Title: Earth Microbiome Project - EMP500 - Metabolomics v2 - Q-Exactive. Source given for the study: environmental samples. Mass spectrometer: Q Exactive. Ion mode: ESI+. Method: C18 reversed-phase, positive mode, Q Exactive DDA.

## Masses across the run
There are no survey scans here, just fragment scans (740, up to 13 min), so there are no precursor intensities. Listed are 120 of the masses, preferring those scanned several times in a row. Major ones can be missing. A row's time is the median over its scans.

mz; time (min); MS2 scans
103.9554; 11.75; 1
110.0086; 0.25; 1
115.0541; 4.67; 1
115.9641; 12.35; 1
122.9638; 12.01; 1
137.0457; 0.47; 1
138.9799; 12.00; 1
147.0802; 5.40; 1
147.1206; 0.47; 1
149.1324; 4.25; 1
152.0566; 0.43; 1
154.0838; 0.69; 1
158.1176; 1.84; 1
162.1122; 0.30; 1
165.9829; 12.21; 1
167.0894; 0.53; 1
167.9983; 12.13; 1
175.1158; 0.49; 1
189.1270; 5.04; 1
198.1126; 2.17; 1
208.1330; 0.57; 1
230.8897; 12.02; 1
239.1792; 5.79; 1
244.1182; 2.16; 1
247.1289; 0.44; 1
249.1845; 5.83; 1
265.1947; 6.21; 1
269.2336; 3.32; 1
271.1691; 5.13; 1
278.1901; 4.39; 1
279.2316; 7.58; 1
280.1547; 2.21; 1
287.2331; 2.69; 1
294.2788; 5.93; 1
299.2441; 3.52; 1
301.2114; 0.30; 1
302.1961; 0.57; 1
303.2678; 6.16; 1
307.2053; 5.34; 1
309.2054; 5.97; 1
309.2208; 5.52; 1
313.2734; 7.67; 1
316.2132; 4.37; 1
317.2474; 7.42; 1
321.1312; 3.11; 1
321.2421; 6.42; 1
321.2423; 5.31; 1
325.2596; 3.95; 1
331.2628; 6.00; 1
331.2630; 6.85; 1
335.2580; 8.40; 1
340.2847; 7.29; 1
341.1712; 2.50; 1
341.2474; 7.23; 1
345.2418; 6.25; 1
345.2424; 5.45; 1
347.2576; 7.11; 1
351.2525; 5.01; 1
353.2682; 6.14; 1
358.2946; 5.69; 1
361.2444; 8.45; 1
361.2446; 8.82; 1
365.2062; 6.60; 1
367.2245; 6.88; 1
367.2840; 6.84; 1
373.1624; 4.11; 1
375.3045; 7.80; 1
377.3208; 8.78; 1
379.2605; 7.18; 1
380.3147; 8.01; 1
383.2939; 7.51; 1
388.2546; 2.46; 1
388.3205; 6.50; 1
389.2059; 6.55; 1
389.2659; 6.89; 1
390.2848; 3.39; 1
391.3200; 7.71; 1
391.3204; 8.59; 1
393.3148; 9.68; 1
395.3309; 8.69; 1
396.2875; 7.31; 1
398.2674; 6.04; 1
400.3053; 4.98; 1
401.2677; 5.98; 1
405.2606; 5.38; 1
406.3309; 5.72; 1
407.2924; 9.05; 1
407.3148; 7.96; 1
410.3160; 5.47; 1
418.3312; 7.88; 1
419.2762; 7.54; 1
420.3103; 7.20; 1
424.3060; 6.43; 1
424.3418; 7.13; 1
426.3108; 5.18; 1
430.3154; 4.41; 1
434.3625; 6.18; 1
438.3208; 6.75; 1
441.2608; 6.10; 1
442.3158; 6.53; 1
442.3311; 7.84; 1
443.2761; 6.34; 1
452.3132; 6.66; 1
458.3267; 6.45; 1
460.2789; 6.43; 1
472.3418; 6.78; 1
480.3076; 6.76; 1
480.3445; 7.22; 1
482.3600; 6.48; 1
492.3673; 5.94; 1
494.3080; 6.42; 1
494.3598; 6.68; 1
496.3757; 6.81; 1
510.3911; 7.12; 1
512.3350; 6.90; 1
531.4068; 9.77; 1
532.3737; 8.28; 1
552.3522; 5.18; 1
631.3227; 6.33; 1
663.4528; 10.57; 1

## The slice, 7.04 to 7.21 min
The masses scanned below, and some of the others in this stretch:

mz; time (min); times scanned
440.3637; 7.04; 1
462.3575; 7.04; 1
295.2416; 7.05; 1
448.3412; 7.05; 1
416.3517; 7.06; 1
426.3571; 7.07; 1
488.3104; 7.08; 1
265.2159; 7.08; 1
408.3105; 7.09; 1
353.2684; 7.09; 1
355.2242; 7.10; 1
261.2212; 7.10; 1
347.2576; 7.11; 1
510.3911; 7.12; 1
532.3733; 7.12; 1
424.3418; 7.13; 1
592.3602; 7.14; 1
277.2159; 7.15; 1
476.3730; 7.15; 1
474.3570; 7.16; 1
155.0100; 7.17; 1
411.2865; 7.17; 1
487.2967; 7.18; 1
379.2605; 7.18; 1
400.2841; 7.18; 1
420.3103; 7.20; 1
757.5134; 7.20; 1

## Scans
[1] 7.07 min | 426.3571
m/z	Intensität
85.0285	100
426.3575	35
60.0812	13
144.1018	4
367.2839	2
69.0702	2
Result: Composition C25H48NO4+; not identified further. Likely class: Fatty Acyls.
Annotated peaks: 426.3575 precursor; 85.0285 C4H5O2+; 60.0812 C3H10N+

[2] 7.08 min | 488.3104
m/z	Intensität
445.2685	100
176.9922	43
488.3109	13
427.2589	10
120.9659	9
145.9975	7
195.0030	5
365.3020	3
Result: Probably LPE O-18:1, C23H48NO6P, as [M+Na]+.
Annotated peaks: 488.3109 precursor; 445.2685 C21H43NaO6P+ (loss of C2H5N); 427.2589 C21H41NaO5P+ (loss of C2H7NO); 195.0030 C3H9NaO6P+; 176.9922 C3H7NaO5P+; 145.9975 C2H6NNaO3P+

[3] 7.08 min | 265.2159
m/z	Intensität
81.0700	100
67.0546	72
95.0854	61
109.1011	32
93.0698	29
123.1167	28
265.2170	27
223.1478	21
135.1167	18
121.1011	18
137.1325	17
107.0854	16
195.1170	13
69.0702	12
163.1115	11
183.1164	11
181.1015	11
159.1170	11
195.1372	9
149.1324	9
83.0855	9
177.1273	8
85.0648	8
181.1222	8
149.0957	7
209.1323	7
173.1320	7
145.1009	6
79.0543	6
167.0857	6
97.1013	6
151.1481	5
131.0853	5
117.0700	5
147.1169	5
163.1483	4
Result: Composition C17H29O2+; not identified further. Likely class: Fatty Acyls.
Annotated peaks: 265.2170 precursor; 195.1372 C12H19O2+ (loss of C5H10); 181.1222 C11H17O2+ (loss of C6H12); 177.1273 C12H17O+ (loss of C5H12O); 163.1483 C12H19+; 163.1115 C11H15O+; 151.1481 C11H19+; 149.1324 C11H17+; 149.0957 C10H13O+; 147.1169 C11H15+; 145.1009 C11H13+; 137.1325 C10H17+; 135.1167 C10H15+; 131.0853 C10H11+; 123.1167 C9H15+; 121.1011 C9H13+; 117.0700 C9H9+; 109.1011 C8H13+; 107.0854 C8H11+; 97.1013 C7H13+; 95.0854 C7H11+; 93.0698 C7H9+; 85.0648 C5H9O+; 83.0855 C6H11+; 81.0700 C6H9+; 79.0543 C6H7+; 69.0702 C5H9+; 67.0546 C5H7+

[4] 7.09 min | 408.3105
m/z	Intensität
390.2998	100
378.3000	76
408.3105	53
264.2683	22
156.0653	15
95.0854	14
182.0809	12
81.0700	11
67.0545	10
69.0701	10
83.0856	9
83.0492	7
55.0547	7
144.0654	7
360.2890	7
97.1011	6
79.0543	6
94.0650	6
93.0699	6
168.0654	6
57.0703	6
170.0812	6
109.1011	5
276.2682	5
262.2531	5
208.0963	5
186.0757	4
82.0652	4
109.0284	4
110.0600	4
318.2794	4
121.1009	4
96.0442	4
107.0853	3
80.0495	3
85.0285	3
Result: Composition C24H42NO4+; not identified further.
Annotated peaks: 408.3105 precursor; 390.2998 C24H40NO3+ (loss of H2O); 378.3000 C23H40NO3+ (loss of CH2O); 360.2890 C23H38NO2+ (loss of CH4O2); 276.2682 C19H34N+; 264.2683 C18H34N+; 262.2531 C18H32N+; 208.0963 C11H14NO3+; 186.0757 C8H12NO4+; 182.0809 C9H12NO3+; 170.0812 C8H12NO3+; 168.0654 C8H10NO3+; 156.0653 C7H10NO3+; 144.0654 C6H10NO3+; 109.1011 C8H13+; 97.1011 C7H13+; 95.0854 C7H11+; 94.0650 C6H8N+; 93.0699 C7H9+; 83.0856 C6H11+; 83.0492 C5H7O+; 82.0652 C5H8N+; 81.0700 C6H9+; 79.0543 C6H7+; 69.0701 C5H9+; 67.0545 C5H7+; 57.0703 C4H9+; 55.0547 C4H7+

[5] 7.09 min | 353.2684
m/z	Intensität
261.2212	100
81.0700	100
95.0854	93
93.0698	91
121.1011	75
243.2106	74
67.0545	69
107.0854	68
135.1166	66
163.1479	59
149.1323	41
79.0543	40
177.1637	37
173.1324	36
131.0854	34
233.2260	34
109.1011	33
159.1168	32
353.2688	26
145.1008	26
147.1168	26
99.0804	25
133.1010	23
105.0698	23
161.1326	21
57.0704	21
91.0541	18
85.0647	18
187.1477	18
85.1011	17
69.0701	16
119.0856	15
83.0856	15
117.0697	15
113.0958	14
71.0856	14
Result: A weak lead: MG 18:3, C21H36O4, [M+H]+.
Annotated peaks: 353.2688 precursor; 261.2212 C18H29O+ (loss of C3H8O3); 243.2106 C18H27+; 233.2260 C17H29+; 187.1477 C14H19+; 177.1637 C13H21+; 173.1324 C13H17+; 163.1479 C12H19+; 161.1326 C12H17+; 159.1168 C12H15+; 149.1323 C11H17+; 147.1168 C11H15+; 145.1008 C11H13+; 135.1166 C10H15+; 133.1010 C10H13+; 131.0854 C10H11+; 121.1011 C9H13+; 119.0856 C9H11+; 117.0697 C9H9+; 113.0958 C7H13O+; 109.1011 C8H13+; 107.0854 C8H11+; 105.0698 C8H9+; 99.0804 C6H11O+; 95.0854 C7H11+; 93.0698 C7H9+; 91.0541 C7H7+; 85.1011 C6H13+; 85.0647 C5H9O+; 83.0856 C6H11+; 81.0700 C6H9+; 79.0543 C6H7+; 71.0856 C5H11+; 69.0701 C5H9+; 67.0545 C5H7+; 57.0704 C4H9+

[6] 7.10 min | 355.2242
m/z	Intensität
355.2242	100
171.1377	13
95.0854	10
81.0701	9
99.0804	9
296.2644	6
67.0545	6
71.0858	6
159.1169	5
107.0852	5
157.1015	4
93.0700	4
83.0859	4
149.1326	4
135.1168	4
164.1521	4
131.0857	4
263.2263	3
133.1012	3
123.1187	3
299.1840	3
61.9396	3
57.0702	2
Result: A weak lead: FA 20:5;O methyl ester, C21H32O3, [M+Na]+. This scan alone may not settle the call.
Annotated peaks: 355.2242 precursor; 171.1377 C10H19O2+; 159.1169 C12H15+; 157.1015 C12H13+; 149.1326 C11H17+; 135.1168 C10H15+; 133.1012 C10H13+; 131.0857 C10H11+; 107.0852 C8H11+; 99.0804 C6H11O+; 95.0854 C7H11+; 93.0700 C7H9+; 83.0859 C6H11+; 81.0701 C6H9+; 71.0858 C5H11+; 67.0545 C5H7+; 57.0702 C4H9+

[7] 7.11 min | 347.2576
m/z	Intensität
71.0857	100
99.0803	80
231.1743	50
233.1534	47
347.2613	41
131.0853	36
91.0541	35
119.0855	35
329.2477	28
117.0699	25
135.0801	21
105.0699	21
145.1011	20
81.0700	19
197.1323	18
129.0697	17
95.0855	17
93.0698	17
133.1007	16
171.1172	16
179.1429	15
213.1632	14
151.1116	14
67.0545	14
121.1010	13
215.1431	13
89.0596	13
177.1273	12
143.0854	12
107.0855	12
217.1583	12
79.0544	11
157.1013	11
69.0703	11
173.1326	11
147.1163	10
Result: Composition C22H35O3+; not identified further.
Annotated peaks: 347.2613 precursor; 329.2477 C22H33O2+ (loss of H2O); 233.1534 C15H21O2+; 231.1743 C16H23O+; 217.1583 C15H21O+; 215.1431 C15H19O+; 213.1632 C16H21+; 179.1429 C12H19O+; 177.1273 C12H17O+; 173.1326 C13H17+; 171.1172 C13H15+; 157.1013 C12H13+; 151.1116 C10H15O+; 147.1163 C11H15+; 145.1011 C11H13+; 143.0854 C11H11+; 135.0801 C9H11O+; 133.1007 C10H13+; 131.0853 C10H11+; 129.0697 C10H9+; 121.1010 C9H13+; 119.0855 C9H11+; 117.0699 C9H9+; 107.0855 C8H11+; 105.0699 C8H9+; 99.0803 C6H11O+; 95.0855 C7H11+; 93.0698 C7H9+; 91.0541 C7H7+; 81.0700 C6H9+; 79.0544 C6H7+; 71.0857 C5H11+; 69.0703 C5H9+; 67.0545 C5H7+

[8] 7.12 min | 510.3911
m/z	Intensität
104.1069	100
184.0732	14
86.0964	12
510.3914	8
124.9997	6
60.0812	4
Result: [M+H]+ of LPC O-18:0, C26H56NO6P; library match, given at the level the spectrum supports. Class: ether lysophosphatidylcholine.
Annotated peaks: 510.3914 precursor; 184.0732 C5H15NO4P+; 124.9997 C2H6O4P+; 104.1069 C5H14NO+; 86.0964 C5H12N+; 60.0812 C3H10N+

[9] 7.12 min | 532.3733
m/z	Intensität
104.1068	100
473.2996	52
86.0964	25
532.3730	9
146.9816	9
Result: Comes out with scan 8, and together they fit one molecule, C26H56NO6P, as [M+H]+ there and [M+Na]+ here. Lipid LPC O-18:0 (C26H56NO6P, [M+Na]+), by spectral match. Class: ether lysophosphatidylcholine.
Annotated peaks: 532.3730 precursor; 473.2996 C23H47NaO6P+ (loss of C3H9N); 146.9816 C2H5NaO4P+; 104.1068 C5H14NO+; 86.0964 C5H12N+

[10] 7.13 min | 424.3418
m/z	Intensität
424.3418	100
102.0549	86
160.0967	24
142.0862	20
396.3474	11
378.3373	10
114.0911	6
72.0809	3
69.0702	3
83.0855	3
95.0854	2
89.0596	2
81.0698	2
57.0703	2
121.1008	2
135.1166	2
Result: Composition C25H46NO4+; not identified further.
Annotated peaks: 424.3418 precursor; 396.3474 C24H46NO3+ (loss of CO); 378.3373 C24H44NO2+ (loss of CH2O2); 160.0967 C7H14NO3+; 142.0862 C7H12NO2+; 114.0911 C6H12NO+; 102.0549 C4H8NO2+

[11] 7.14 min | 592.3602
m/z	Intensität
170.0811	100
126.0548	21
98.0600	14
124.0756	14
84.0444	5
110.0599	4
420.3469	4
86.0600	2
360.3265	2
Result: Candidate ion formulas, none certain: C29H55NO9P+, score 0.77; C34H51NNaO6+, score 0.13. Top candidate: [M+H]+ of C29H54NO9P. If C29H55NO9P+: fragments: 170.0811 C8H12NO3+, 126.0548 C6H8NO2+, 124.0756 C7H10NO+, 110.0599 C6H8NO+, 98.0600 C5H8NO+, 84.0444 C4H6NO+.

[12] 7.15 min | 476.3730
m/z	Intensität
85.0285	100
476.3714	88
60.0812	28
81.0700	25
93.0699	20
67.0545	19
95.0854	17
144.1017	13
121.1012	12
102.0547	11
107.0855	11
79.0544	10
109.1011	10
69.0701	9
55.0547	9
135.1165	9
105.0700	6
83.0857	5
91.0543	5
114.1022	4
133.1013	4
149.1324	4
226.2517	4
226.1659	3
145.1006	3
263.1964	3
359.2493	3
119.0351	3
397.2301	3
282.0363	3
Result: Composition C29H50NO4+; not identified further. Likely class: Fatty Acyls.
Annotated peaks: 476.3714 precursor; 149.1324 C11H17+; 144.1017 C7H14NO2+; 135.1165 C10H15+; 133.1013 C10H13+; 121.1012 C9H13+; 109.1011 C8H13+; 107.0855 C8H11+; 105.0700 C8H9+; 102.0547 C4H8NO2+; 95.0854 C7H11+; 93.0699 C7H9+; 91.0543 C7H7+; 85.0285 C4H5O2+; 83.0857 C6H11+; 81.0700 C6H9+; 79.0544 C6H7+; 69.0701 C5H9+; 67.0545 C5H7+; 60.0812 C3H10N+; 55.0547 C4H7+

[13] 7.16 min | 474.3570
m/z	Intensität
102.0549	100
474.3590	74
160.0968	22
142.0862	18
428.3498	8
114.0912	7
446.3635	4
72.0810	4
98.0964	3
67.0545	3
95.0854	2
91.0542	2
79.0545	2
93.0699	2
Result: Ion formula probably C29H48NO4+. Likely class: Carboxylic acids and derivatives.
Annotated peaks: 474.3590 precursor; 160.0968 C7H14NO3+; 142.0862 C7H12NO2+; 114.0912 C6H12NO+; 102.0549 C4H8NO2+

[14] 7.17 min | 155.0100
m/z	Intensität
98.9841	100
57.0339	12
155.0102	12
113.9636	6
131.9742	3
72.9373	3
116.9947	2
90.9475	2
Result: Composition C3H8O5P+; not identified further.
Annotated peaks: 155.0102 precursor; 98.9841 H4O4P+ (loss of C3H4O); 57.0339 C3H5O+ (loss of H3PO4)

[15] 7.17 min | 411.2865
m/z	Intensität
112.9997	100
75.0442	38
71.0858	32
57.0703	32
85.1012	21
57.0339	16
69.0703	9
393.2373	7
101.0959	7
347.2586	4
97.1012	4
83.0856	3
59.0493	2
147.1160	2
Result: Tentatively mlpa(O-16:0), CCCCCCCCCCCCCCCCOCC(O)COP(=O)(O)OC or a related isomer (C20H43O6P, [M+H]+). Likely class: Glycerophospholipids.
Annotated peaks: 112.9997 CH6O4P+; 101.0959 C6H13O+; 85.1012 C6H13+; 75.0442 C3H7O2+; 71.0858 C5H11+; 69.0703 C5H9+; 57.0703 C4H9+; 57.0339 C3H5O+

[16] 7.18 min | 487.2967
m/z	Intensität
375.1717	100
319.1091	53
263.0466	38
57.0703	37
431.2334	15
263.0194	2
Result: Tentatively CC(C)(C)c1cc2c(c(C(C)(C)C)c1)OP(=O)(O)Oc1c(cc(C(C)(C)C)cc1C(C)(C)C)C2 (C29H43O4P, [M+H]+). Likely class: Organic phosphoric acids and derivatives.
Annotated peaks: 431.2334 C25H36O4P+ (loss of C4H8); 375.1717 C21H28O4P+; 319.1091 C17H20O4P+; 263.0466 C13H12O4P+; 57.0703 C4H9+
Ranked candidates for C29H43O4P [M+H]+: CC(C)(C)c1cc2c(c(C(C)(C)C)c1)OP(=O)(O)Oc1c(cc(C(C)(C)C)cc1C(C)(C)C)C2: 0.53; CC(C)(C)c1ccc2c(C(C)(C)C)c1Cc1c(C(C)(C)C)ccc(c1C(C)(C)C)OP(=O)(O)O2: 0.04; COP1(=O)Oc2c(cc(C(C)(C)C)cc2C(C)(C)C)-c2cc(C(C)(C)C)cc(C(C)(C)C)c2O1: 0.04; CC(C)(C)c1cc2c(c(C(C)(C)C)c1)Cc1c(cc(C(C)(C)C)cc1C(C)(C)C)OP(=O)(O)O2: 0.04; not listed: 0.35

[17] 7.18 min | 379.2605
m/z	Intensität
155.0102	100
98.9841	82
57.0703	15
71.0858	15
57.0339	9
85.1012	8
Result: Likely formula C19H39O5P ([M+H]+, ion C19H40O5P+).
Annotated peaks: 155.0102 C3H8O5P+; 98.9841 H4O4P+; 85.1012 C6H13+; 71.0858 C5H11+; 57.0703 C4H9+; 57.0339 C3H5O+

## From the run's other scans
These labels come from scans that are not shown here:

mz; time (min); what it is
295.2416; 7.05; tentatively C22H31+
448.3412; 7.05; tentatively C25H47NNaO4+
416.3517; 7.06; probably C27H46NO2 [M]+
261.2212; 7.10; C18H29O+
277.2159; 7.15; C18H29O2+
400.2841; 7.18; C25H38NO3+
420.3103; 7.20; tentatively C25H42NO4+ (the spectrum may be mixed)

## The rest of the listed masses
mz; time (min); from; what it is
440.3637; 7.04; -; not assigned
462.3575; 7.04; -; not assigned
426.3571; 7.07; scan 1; C25H48NO4+
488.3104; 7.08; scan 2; likely LPE O-18:1, C23H48NO6P [M+Na]+
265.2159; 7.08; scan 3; C17H29O2+
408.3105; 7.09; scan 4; C24H42NO4+
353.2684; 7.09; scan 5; tentatively MG 18:3, C21H36O4 [M+H]+
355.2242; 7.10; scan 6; tentatively FA 20:5;O methyl ester, C21H32O3 [M+Na]+
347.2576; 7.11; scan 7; C22H35O3+
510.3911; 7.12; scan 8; putatively LPC O-18:0, C26H56NO6P [M+H]+
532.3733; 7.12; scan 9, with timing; probably [M+Na]+ of the molecule that gives 510.3911 (putatively LPC O-18:0)
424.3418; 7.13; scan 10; C25H46NO4+
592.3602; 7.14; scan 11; not assigned
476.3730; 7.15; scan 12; C29H50NO4+
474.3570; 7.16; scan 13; tentatively C29H48NO4+
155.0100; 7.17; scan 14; C3H8O5P+
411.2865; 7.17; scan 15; tentatively mlpa(O-16:0) or an isomer, C20H43O6P [M+H]+
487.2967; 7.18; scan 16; tentatively CC(C)(C)c1cc2c(c(C(C)(C)C)c1)OP(=O)(O)Oc1c(cc(C(C)(C)C)cc1C(C)(C)C)C2, C29H43O4P [M+H]+, usually a lab contaminant
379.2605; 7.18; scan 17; probably C19H39O5P [M+H]+
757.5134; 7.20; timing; probably [2M+H]+ of the molecule that gives 379.2605 (C19H39O5P)

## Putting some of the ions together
- At 7.12 min, 2 masses probably come from one molecule, putatively LPC O-18:0 (C26H56NO6P): 510.3911 [M+H]+ and 532.3733 [M+Na]+.
- At 7.18 min, 2 masses probably come from one molecule, C19H39O5P: 379.2605 [M+H]+ and 757.5134 [2M+H]+.